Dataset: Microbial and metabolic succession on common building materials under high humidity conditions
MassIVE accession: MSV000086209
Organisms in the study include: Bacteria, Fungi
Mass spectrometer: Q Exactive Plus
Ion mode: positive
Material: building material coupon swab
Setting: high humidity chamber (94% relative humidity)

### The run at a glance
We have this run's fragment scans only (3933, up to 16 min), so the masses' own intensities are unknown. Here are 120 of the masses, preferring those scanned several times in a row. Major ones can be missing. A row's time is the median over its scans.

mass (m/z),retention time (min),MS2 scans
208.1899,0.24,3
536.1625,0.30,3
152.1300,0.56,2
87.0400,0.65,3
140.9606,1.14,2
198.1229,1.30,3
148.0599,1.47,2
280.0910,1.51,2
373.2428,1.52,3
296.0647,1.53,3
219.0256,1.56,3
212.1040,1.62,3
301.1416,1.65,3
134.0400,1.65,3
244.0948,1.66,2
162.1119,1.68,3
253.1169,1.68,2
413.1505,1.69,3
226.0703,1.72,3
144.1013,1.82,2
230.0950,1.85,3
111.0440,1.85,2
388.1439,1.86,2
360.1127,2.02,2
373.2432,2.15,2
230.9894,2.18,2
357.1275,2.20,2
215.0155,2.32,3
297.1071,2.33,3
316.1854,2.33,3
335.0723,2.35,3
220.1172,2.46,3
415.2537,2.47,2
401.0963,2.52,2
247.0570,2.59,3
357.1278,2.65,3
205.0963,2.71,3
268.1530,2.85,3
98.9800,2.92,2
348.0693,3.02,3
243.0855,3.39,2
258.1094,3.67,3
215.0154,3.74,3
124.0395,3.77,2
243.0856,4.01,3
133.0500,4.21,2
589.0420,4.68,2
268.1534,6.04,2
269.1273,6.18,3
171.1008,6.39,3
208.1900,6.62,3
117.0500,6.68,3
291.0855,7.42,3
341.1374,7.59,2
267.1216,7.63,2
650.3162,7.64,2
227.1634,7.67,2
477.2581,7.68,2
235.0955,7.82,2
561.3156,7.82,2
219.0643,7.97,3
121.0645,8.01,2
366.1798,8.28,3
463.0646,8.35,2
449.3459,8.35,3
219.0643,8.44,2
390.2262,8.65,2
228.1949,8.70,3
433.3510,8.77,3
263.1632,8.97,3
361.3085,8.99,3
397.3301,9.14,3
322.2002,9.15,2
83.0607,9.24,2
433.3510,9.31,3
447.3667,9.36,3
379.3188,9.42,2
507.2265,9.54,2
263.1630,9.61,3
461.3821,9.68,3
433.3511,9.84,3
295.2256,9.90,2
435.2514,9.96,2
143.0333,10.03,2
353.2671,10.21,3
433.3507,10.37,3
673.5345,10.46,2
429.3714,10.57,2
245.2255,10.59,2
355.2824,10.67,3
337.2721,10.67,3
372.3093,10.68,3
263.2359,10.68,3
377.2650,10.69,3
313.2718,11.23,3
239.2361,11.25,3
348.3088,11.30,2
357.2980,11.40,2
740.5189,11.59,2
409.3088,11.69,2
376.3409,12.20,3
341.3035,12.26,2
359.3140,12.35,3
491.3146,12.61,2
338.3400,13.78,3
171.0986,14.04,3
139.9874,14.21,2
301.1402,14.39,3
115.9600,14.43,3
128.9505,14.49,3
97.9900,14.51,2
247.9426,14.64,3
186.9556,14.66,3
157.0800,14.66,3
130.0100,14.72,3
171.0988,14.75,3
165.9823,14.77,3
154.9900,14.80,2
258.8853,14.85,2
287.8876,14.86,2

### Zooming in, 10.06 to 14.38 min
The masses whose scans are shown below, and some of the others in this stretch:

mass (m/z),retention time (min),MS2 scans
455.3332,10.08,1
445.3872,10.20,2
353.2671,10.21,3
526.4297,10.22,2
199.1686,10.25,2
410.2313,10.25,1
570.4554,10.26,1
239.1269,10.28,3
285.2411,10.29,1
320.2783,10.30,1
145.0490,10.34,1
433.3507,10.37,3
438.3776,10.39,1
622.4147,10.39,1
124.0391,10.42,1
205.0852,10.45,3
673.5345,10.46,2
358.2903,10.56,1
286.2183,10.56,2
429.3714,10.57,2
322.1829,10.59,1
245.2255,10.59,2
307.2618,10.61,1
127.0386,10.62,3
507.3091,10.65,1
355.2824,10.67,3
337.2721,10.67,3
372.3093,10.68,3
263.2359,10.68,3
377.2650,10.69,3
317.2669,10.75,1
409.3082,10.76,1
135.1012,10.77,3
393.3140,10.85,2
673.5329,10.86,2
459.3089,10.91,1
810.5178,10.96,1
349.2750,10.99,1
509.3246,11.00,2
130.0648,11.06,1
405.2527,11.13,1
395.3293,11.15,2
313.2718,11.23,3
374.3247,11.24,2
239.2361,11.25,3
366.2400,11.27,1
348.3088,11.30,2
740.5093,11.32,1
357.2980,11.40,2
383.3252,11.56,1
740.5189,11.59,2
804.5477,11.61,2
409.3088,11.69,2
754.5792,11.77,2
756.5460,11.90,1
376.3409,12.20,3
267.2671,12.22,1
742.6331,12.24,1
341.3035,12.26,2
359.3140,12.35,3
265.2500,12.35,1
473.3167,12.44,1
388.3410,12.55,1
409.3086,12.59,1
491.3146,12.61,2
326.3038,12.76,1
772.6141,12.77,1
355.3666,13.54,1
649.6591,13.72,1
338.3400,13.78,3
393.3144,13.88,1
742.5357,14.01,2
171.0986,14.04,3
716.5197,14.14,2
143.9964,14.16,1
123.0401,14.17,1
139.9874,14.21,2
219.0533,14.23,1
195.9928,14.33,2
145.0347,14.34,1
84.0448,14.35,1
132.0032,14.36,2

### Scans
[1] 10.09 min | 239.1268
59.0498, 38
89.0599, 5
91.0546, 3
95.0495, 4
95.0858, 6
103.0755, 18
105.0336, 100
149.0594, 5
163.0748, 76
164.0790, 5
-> Likely formula C13H18O4 ([M+H]+, ion C13H19O4+). (p = 0.98).
Ranked candidates for C13H18O4 [M+H]+: 0.14 2-[2-(2-methoxyethoxy)ethoxy]-1-phenylethanone, COCCOCCOCC(=O)c1ccccc1; 0.09 1-(2-hydroxypropoxy)propan-2-yl benzoate, CC(O)COCC(C)OC(=O)c1ccccc1; 0.77 other
Fragment ions: 59.0498: C3H7O+; 89.0599: C4H9O2+; 95.0858: C7H11+; 103.0755: C5H11O2+; 105.0336: C7H5O+; 149.0594: C9H9O2+; 163.0748: C10H11O2+

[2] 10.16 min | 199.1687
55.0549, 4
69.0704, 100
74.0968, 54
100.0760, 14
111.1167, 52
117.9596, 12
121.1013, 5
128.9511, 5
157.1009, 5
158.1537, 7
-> Likely formula C12H22O2 ([M+H]+, ion C12H23O2+). (p = 0.96).
Fragment ions: 55.0549: C4H7+; 69.0704: C5H9+; 111.1167: C8H15+; 121.1013: C9H13+

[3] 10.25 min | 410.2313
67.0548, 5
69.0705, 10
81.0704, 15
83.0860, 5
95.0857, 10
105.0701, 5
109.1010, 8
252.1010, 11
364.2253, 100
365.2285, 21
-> Ion formula C25H32NO4+; adduct and structure open. (p = 0.94).
Fragment ions: 67.0548: C5H7+; 69.0705: C5H9+; 81.0704: C6H9+; 83.0860: C6H11+; 95.0857: C7H11+; 105.0701: C8H9+; 109.1010: C8H13+; 252.1010: C16H14NO2+; 364.2253: C24H30NO2+

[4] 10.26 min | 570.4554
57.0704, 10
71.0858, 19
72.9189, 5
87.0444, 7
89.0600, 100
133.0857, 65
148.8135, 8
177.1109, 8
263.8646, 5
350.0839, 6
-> Likely formula C29H60O9 ([M+NH4]+, ion C29H64NO9+). (p = 0.92). Class: Organooxygen compounds.
Ranked candidates for C29H60O9 [M+NH4]+: 0.26 CCCCCCCCCCCC(C)OCCOCCOCCOCCOCCOCCOCCOCCO; 0.14 CCCCCCCCCCCCCOCCOCCOCCOCCOCCOCCOCCOCCO; 0.04 CCCCCCCCCCC(CC)OCCOCCOCCOCCOCCOCCOCCOCCO (in silico); 0.03 CCCCCCC(CCCCCC)OCCOCCOCCOCCOCCOCCOCCOCCO (in silico); 0.53 other
Fragment ions: 57.0704: C4H9+; 71.0858: C5H11+; 87.0444: C4H7O2+; 89.0600: C4H9O2+; 133.0857: C6H13O3+

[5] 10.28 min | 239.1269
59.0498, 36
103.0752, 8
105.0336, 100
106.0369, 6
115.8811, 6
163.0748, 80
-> Likely formula C13H18O4 ([M+H]+, ion C13H19O4+). (p = 0.99).
Ranked candidates for C13H18O4 [M+H]+: 0.14 2-[2-(2-methoxyethoxy)ethoxy]-1-phenylethanone, COCCOCCOCC(=O)c1ccccc1; 0.09 1-(2-hydroxypropoxy)propan-2-yl benzoate, CC(O)COCC(C)OC(=O)c1ccccc1; 0.77 other
Fragment ions: 59.0498: C3H7O+; 103.0752: C5H11O2+; 105.0336: C7H5O+; 163.0748: C10H11O2+

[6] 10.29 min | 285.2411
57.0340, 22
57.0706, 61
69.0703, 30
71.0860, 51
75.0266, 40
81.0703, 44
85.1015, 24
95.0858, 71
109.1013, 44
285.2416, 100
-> Ion formula C17H33O3+; adduct and structure open. (p = 1.00). Class: Glycerolipids.
Fragment ions: 57.0340: C3H5O+; 57.0706: C4H9+; 69.0703: C5H9+; 71.0860: C5H11+; 81.0703: C6H9+; 85.1015: C6H13+; 95.0858: C7H11+; 109.1013: C8H13+; 285.2416: C17H33O3+ (precursor)

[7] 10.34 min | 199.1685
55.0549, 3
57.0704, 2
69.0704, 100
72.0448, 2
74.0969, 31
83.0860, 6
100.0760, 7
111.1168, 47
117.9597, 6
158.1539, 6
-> Likely formula C12H22O2 ([M+H]+, ion C12H23O2+). (p = 0.96).
Fragment ions: 69.0704: C5H9+; 83.0860: C6H11+; 111.1168: C8H15+

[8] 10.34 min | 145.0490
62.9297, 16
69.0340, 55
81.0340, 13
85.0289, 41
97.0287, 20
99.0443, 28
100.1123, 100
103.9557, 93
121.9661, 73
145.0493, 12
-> Ion formula C6H9O4+; adduct and structure open. Much of the strong signal is not assigned to this ion.

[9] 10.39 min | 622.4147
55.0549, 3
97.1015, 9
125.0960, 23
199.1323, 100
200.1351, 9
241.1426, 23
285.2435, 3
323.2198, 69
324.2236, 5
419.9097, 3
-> Low-mass fragments fit 125.0960 C8H13O+, 97.1015 C7H13+. Formula: undetermined. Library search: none.

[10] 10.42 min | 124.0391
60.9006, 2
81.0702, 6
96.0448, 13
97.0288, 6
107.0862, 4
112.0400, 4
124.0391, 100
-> Likely formula C6H5NO2 ([M+H]+, ion C6H6NO2+). (p = 0.99).
Ranked candidates for C6H5NO2 [M+H]+: 0.35 Isonicotinic acid, O=C(O)c1ccncc1; 0.04 Picolinic acid, O=C(O)c1ccccn1; 0.61 other
Fragment ions: 96.0448: C5H6NO+; 97.0288: C5H5O2+; 124.0391: C6H6NO2+ (precursor)

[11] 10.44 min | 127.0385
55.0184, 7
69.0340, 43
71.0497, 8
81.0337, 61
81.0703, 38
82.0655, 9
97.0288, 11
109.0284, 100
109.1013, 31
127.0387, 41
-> Ion formula C6H7O3+; adduct and structure open. Possibly formed in the source. (p = 1.00).
Fragment ions: 55.0184: C3H3O+; 69.0340: C4H5O+; 71.0497: C4H7O+; 81.0337: C5H5O+; 97.0288: C5H5O2+; 109.0284: C6H5O2+; 127.0387: C6H7O3+ (precursor)

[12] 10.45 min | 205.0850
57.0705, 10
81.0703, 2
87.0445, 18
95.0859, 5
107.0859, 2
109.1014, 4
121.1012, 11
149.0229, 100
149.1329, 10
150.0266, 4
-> Ion formula C12H13O3+; adduct and structure open. (p = 1.00). Class: Benzene and substituted derivatives.
Fragment ions: 57.0705: C4H9+; 87.0445: C4H7O2+; 121.1012: C9H13+; 149.0229: C8H5O3+

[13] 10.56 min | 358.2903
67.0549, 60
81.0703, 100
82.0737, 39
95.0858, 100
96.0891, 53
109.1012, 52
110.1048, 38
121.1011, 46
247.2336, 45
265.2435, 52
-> Low-mass fragments fit 121.1011 C9H13+, 109.1012 C8H13+, 95.0858 C7H11+, 81.0703 C6H9+, 67.0549 C5H7+. Formula: undetermined. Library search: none.

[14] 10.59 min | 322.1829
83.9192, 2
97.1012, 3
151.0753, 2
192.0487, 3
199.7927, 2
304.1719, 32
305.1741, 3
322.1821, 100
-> Tentative composition C18H28NO2S+. (p = 0.51).
Ranked candidates for C18H27NO2S [M+H]+: 0.12 CN1C(=O)CCCCCC(O)CCCCSc2ccccc21 (in silico); 0.88 other
Fragment ions: 97.1012: C7H13+; 151.0753: C9H11O2+; 304.1719: C18H26NOS+; 322.1821: C18H28NO2S+ (precursor)

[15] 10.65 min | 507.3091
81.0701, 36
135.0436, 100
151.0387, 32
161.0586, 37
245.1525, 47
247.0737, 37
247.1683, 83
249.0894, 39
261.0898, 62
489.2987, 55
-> Tentative composition C32H43O5+. (p = 0.71).
Fragment ions: 81.0701: C6H9+; 135.0436: C8H7O2+; 151.0387: C8H7O3+; 161.0586: C10H9O2+; 245.1525: C16H21O2+; 247.1683: C16H23O2+; 249.0894: C17H13O2+; 261.0898: C18H13O2+; 489.2987: C32H41O4+

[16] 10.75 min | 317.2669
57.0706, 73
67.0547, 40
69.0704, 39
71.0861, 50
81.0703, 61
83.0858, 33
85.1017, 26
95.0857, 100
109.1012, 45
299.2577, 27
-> A weak lead: MG 15:0, C18H36O4, [M+H]+. (p = 0.67).
Fragment ions: 57.0706: C4H9+; 67.0547: C5H7+; 69.0704: C5H9+; 71.0861: C5H11+; 81.0703: C6H9+; 83.0858: C6H11+; 85.1017: C6H13+; 95.0857: C7H11+; 109.1012: C8H13+; 299.2577: C18H35O3+

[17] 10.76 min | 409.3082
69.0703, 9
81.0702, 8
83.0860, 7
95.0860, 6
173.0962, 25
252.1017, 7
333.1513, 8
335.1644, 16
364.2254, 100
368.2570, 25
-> Ion formula C28H41O2+; adduct and structure open. This scan alone may not settle the call. Much of the strong signal is not assigned to this ion.

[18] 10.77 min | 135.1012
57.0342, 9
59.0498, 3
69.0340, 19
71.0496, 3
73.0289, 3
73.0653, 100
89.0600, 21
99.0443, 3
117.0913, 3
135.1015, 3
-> Likely 2-(2-Ethoxyethoxy)ethanol, CCOCCOCCO (C6H14O3, [M+H]+). (p = 0.77). Class: Organooxygen compounds.
Ranked candidates for C6H14O3 [M+H]+: 0.77 2-(2-Ethoxyethoxy)ethanol, CCOCCOCCO; 0.23 other
Fragment ions: 57.0342: C3H5O+; 69.0340: C4H5O+; 73.0653: C4H9O+; 89.0600: C4H9O2+; 135.1015: C6H15O3+ (precursor)

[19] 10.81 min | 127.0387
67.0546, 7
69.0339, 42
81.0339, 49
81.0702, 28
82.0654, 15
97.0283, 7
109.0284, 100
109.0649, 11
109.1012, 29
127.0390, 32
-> Ion formula C6H7O3+; adduct and structure open. This scan alone may not settle the call. (p = 0.98).
Fragment ions: 69.0339: C4H5O+; 81.0339: C5H5O+; 97.0283: C5H5O2+; 109.0284: C6H5O2+; 127.0390: C6H7O3+ (precursor)

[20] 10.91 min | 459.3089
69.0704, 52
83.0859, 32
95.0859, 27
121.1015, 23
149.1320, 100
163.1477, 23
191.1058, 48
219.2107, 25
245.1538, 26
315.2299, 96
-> Ion formula C28H43O5+; adduct and structure open. (p = 0.98). Class: Prenol lipids.
Fragment ions: 69.0704: C5H9+; 83.0859: C6H11+; 95.0859: C7H11+; 121.1015: C9H13+; 149.1320: C11H17+; 163.1477: C12H19+; 191.1058: C12H15O2+; 219.2107: C16H27+; 245.1538: C16H21O2+; 315.2299: C21H31O2+

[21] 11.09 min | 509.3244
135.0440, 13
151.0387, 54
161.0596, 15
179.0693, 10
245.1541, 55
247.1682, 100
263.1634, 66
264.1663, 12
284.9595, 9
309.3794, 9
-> Tentatively Paecilospirone, CCCCCCCCC(=O)c1cccc2c1C(O)C(CCCCCCC)C1(OCc3c(O)cccc31)O2 (C32H44O5, [M+H]+). (p = 0.56). Class: Benzene and substituted derivatives.
Ranked candidates for C32H44O5 [M+H]+: 0.56 Paecilospirone, CCCCCCCCC(=O)c1cccc2c1C(O)C(CCCCCCC)C1(OCc3c(O)cccc31)O2; 0.44 other
Fragment ions: 135.0440: C8H7O2+; 151.0387: C8H7O3+; 161.0596: C10H9O2+; 179.0693: C10H11O3+; 245.1541: C16H21O2+; 247.1682: C16H23O2+; 263.1634: C16H23O3+

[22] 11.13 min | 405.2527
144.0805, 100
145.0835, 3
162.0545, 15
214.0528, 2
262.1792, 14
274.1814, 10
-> Likely formula C26H32N2O2 ([M+H]+, ion C26H33N2O2+). (p = 0.74).
Fragment ions: 144.0805: C10H10N+; 162.0545: C9H8NO2+; 262.1792: C16H24NO2+

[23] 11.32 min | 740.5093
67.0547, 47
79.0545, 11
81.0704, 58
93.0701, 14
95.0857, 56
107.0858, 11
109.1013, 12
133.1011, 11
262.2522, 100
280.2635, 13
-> Low-mass fragments fit 133.1011 C10H13+, 109.1013 C8H13+, 107.0858 C8H11+, 95.0857 C7H11+, 93.0701 C7H9+, 81.0704 C6H9+, 79.0545 C6H7+, 67.0547 C5H7+. Tentative formulas, best first: C44H70NO8+ 0.11. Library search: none.

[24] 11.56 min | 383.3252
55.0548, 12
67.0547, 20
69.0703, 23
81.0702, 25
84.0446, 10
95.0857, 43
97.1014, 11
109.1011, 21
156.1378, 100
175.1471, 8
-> The ion is best explained as C22H43N2O3+.
Fragment ions: 55.0548: C4H7+; 67.0547: C5H7+; 69.0703: C5H9+; 81.0702: C6H9+; 84.0446: C4H6NO+; 95.0857: C7H11+; 97.1014: C7H13+; 109.1011: C8H13+; 156.1378: C9H18NO+; 175.1471: C13H19+

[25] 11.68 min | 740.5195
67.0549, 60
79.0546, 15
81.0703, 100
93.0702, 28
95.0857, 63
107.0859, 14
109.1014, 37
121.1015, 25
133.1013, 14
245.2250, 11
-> Ion formula C41H75NO8P+; adduct and structure open. (p = 0.99). Class: Glycerophospholipids.
Fragment ions: 67.0549: C5H7+; 79.0546: C6H7+; 81.0703: C6H9+; 93.0702: C7H9+; 95.0857: C7H11+; 107.0859: C8H11+; 109.1014: C8H13+; 121.1015: C9H13+; 133.1013: C10H13+; 245.2250: C18H29+

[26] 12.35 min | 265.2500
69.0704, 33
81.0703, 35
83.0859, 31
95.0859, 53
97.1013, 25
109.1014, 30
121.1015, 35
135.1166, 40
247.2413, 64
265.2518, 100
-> FA 18:1, C18H34O2, [M+H-H2O]+ (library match).
Fragment ions: 69.0704: C5H9+; 81.0703: C6H9+; 83.0859: C6H11+; 95.0859: C7H11+; 97.1013: C7H13+; 109.1014: C8H13+; 121.1015: C9H13+; 135.1166: C10H15+; 247.2413: C18H31+; 265.2518: C18H33O+ (precursor)

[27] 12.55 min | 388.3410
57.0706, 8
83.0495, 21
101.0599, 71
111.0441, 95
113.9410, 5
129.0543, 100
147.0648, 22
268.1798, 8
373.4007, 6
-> Ion formula C22H46NO4+; adduct and structure open. (p = 0.99). Class: Fatty Acyls.
Fragment ions: 57.0706: C4H9+; 83.0495: C5H7O+; 101.0599: C5H9O2+; 111.0441: C6H7O2+; 129.0543: C6H9O3+; 147.0648: C6H11O4+

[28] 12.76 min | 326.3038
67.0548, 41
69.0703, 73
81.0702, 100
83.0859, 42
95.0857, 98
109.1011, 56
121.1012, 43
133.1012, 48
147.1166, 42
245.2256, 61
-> Ion formula C20H40NO2+; adduct and structure open. (p = 1.00).
Fragment ions: 67.0548: C5H7+; 69.0703: C5H9+; 81.0702: C6H9+; 83.0859: C6H11+; 95.0857: C7H11+; 109.1011: C8H13+; 121.1012: C9H13+; 133.1012: C10H13+; 147.1166: C11H15+; 245.2256: C18H29+

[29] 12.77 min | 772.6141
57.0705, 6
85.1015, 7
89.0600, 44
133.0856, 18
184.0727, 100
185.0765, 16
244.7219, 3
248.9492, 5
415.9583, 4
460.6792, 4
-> [M+H]+ of PC O-36:2, C44H86NO7P (rule-based lipid annotation).
Fragment ions: 57.0705: C4H9+; 85.1015: C6H13+; 184.0727: C5H15NO4P+

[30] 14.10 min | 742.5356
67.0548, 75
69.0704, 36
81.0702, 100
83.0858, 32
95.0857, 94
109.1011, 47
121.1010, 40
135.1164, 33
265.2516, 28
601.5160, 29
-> Likely formula C41H76NO8P ([M+H]+, ion C41H77NO8P+). (p = 0.96). Class: Glycerophospholipids.
Fragment ions: 67.0548: C5H7+; 69.0704: C5H9+; 81.0702: C6H9+; 83.0858: C6H11+; 95.0857: C7H11+; 109.1011: C8H13+; 121.1010: C9H13+; 135.1164: C10H15+; 265.2516: C18H33O+; 601.5160: C39H69O4+

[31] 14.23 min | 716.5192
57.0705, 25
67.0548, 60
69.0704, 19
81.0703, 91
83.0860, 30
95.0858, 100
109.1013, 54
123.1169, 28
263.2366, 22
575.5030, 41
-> Lipid: PE 34:2 (C39H74NO8P, [M+H]+). Only the total of carbons and double bonds is known.
Fragment ions: 57.0705: C4H9+; 67.0548: C5H7+; 69.0704: C5H9+; 81.0703: C6H9+; 83.0860: C6H11+; 95.0858: C7H11+; 109.1013: C8H13+; 123.1169: C9H15+; 263.2366: C18H31O+; 575.5030: C37H67O4+

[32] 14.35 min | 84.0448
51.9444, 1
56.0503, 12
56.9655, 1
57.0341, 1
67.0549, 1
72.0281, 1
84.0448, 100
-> Neutral losses: CO to 56.0503. Low-mass fragments fit 57.0341 C3H5O+. Formula: undetermined. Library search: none.

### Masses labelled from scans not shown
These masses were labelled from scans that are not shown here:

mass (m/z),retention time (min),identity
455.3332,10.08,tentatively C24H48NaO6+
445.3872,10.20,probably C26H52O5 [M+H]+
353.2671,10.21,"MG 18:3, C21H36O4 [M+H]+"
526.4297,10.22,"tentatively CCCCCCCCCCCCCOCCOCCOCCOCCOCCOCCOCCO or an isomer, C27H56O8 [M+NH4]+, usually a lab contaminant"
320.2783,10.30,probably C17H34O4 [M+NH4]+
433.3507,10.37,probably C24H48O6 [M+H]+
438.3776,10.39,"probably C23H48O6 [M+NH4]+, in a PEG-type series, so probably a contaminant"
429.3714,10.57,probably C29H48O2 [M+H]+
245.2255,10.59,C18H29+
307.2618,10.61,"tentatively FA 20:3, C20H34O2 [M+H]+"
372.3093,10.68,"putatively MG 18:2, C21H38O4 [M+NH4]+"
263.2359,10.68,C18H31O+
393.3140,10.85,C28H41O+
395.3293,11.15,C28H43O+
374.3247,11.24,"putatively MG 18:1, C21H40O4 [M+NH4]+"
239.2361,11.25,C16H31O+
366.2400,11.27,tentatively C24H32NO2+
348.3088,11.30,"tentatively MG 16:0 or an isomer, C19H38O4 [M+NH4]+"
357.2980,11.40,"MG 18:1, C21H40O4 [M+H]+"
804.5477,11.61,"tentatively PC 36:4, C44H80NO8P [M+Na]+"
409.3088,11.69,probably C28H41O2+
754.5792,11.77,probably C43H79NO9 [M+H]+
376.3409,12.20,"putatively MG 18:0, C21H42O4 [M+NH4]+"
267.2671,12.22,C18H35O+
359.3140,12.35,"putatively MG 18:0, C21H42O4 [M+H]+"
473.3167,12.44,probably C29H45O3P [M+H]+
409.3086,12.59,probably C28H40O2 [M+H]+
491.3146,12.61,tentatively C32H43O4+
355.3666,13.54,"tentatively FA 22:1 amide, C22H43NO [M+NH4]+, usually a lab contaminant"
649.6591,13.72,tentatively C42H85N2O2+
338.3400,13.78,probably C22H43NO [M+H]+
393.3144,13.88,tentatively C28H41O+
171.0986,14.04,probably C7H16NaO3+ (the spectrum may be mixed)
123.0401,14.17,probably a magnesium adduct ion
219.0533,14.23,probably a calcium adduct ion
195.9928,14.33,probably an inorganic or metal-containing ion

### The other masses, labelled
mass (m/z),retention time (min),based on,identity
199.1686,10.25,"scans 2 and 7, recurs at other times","probably C12H22O2 [M+H]+ (perhaps background, or a peak's tail)"
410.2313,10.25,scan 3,C25H32NO4+
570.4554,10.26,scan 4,"probably C29H60O9 [M+NH4]+, in a PEG-type series, so probably a contaminant"
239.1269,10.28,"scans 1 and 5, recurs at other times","probably C13H18O4 [M+H]+ (perhaps background, or a peak's tail)"
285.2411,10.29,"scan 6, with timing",probably [M+H-H2O]+ of the molecule that gives 320.2783 (C17H34O4)
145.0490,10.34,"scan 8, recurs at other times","probably C6H9O4+ (the spectrum may be mixed) (perhaps background, or a peak's tail)"
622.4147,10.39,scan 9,unlabelled
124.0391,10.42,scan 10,probably C6H5NO2 [M+H]+
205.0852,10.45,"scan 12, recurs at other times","C12H13O3+ (perhaps background, or a peak's tail)"
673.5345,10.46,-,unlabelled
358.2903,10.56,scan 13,unlabelled
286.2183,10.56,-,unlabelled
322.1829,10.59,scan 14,tentatively C18H28NO2S+
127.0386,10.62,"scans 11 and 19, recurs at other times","C6H7O3+ (perhaps background, or a peak's tail)"
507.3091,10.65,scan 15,tentatively C32H43O5+
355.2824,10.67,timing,probably [M+H]+ of the molecule that gives 372.3093 (putatively MG 18:2)
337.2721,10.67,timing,probably [M+H-H2O]+ of the molecule that gives 372.3093 (putatively MG 18:2)
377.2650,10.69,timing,probably [M+Na]+ of the molecule that gives 372.3093 (putatively MG 18:2)
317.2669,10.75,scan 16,"tentatively MG 15:0, C18H36O4 [M+H]+"
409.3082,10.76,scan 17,probably C28H41O2+ (the spectrum may be mixed)
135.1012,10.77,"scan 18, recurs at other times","likely 2-(2-Ethoxyethoxy)ethanol, C6H14O3 [M+H]+, usually a lab contaminant (perhaps background, or a peak's tail)"
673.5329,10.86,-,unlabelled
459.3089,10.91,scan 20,C28H43O5+
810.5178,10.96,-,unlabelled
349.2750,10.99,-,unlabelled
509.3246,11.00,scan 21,"tentatively Paecilospirone, C32H44O5 [M+H]+"
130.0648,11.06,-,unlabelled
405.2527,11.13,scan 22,probably C26H32N2O2 [M+H]+
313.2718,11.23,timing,probably [M+H-H2O]+ of the molecule that gives 348.3088 (tentatively MG 16:0 or an isomer)
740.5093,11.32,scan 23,unlabelled
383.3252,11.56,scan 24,C22H43N2O3+
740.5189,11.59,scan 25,C41H75NO8P+
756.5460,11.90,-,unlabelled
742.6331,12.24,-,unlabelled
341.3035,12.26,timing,probably [M+H-H2O]+ of the molecule that gives 359.3140 (putatively MG 18:0)
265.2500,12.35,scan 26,"putatively FA 18:1, C18H34O2 [M+H-H2O]+"
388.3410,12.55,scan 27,C22H46NO4+
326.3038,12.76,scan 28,C20H40NO2+
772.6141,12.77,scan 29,"PC O-36:2, C44H86NO7P [M+H]+"
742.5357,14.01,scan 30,probably C41H76NO8P [M+H]+
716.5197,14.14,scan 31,"PE 34:2, C39H74NO8P [M+H]+"
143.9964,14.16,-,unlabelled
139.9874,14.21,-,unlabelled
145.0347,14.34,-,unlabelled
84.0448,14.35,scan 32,unlabelled
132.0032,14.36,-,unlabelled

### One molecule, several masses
- At 10.30 min, 2 masses probably come from one molecule, C17H34O4: 320.2783 [M+NH4]+ and 285.2411 [M+H-H2O]+.
- At 10.68 min, 4 masses probably come from one molecule, putatively MG 18:2 (C21H38O4): 372.3093 [M+NH4]+, 355.2824 [M+H]+, 377.2650 [M+Na]+ and 337.2721 [M+H-H2O]+.
- At 11.30 min, 2 masses probably come from one molecule, tentatively MG 16:0 or an isomer (C19H38O4): 348.3088 [M+NH4]+ and 313.2718 [M+H-H2O]+.
- At 12.35 min, 2 masses probably come from one molecule, putatively MG 18:0 (C21H42O4): 359.3140 [M+H]+ and 341.3035 [M+H-H2O]+.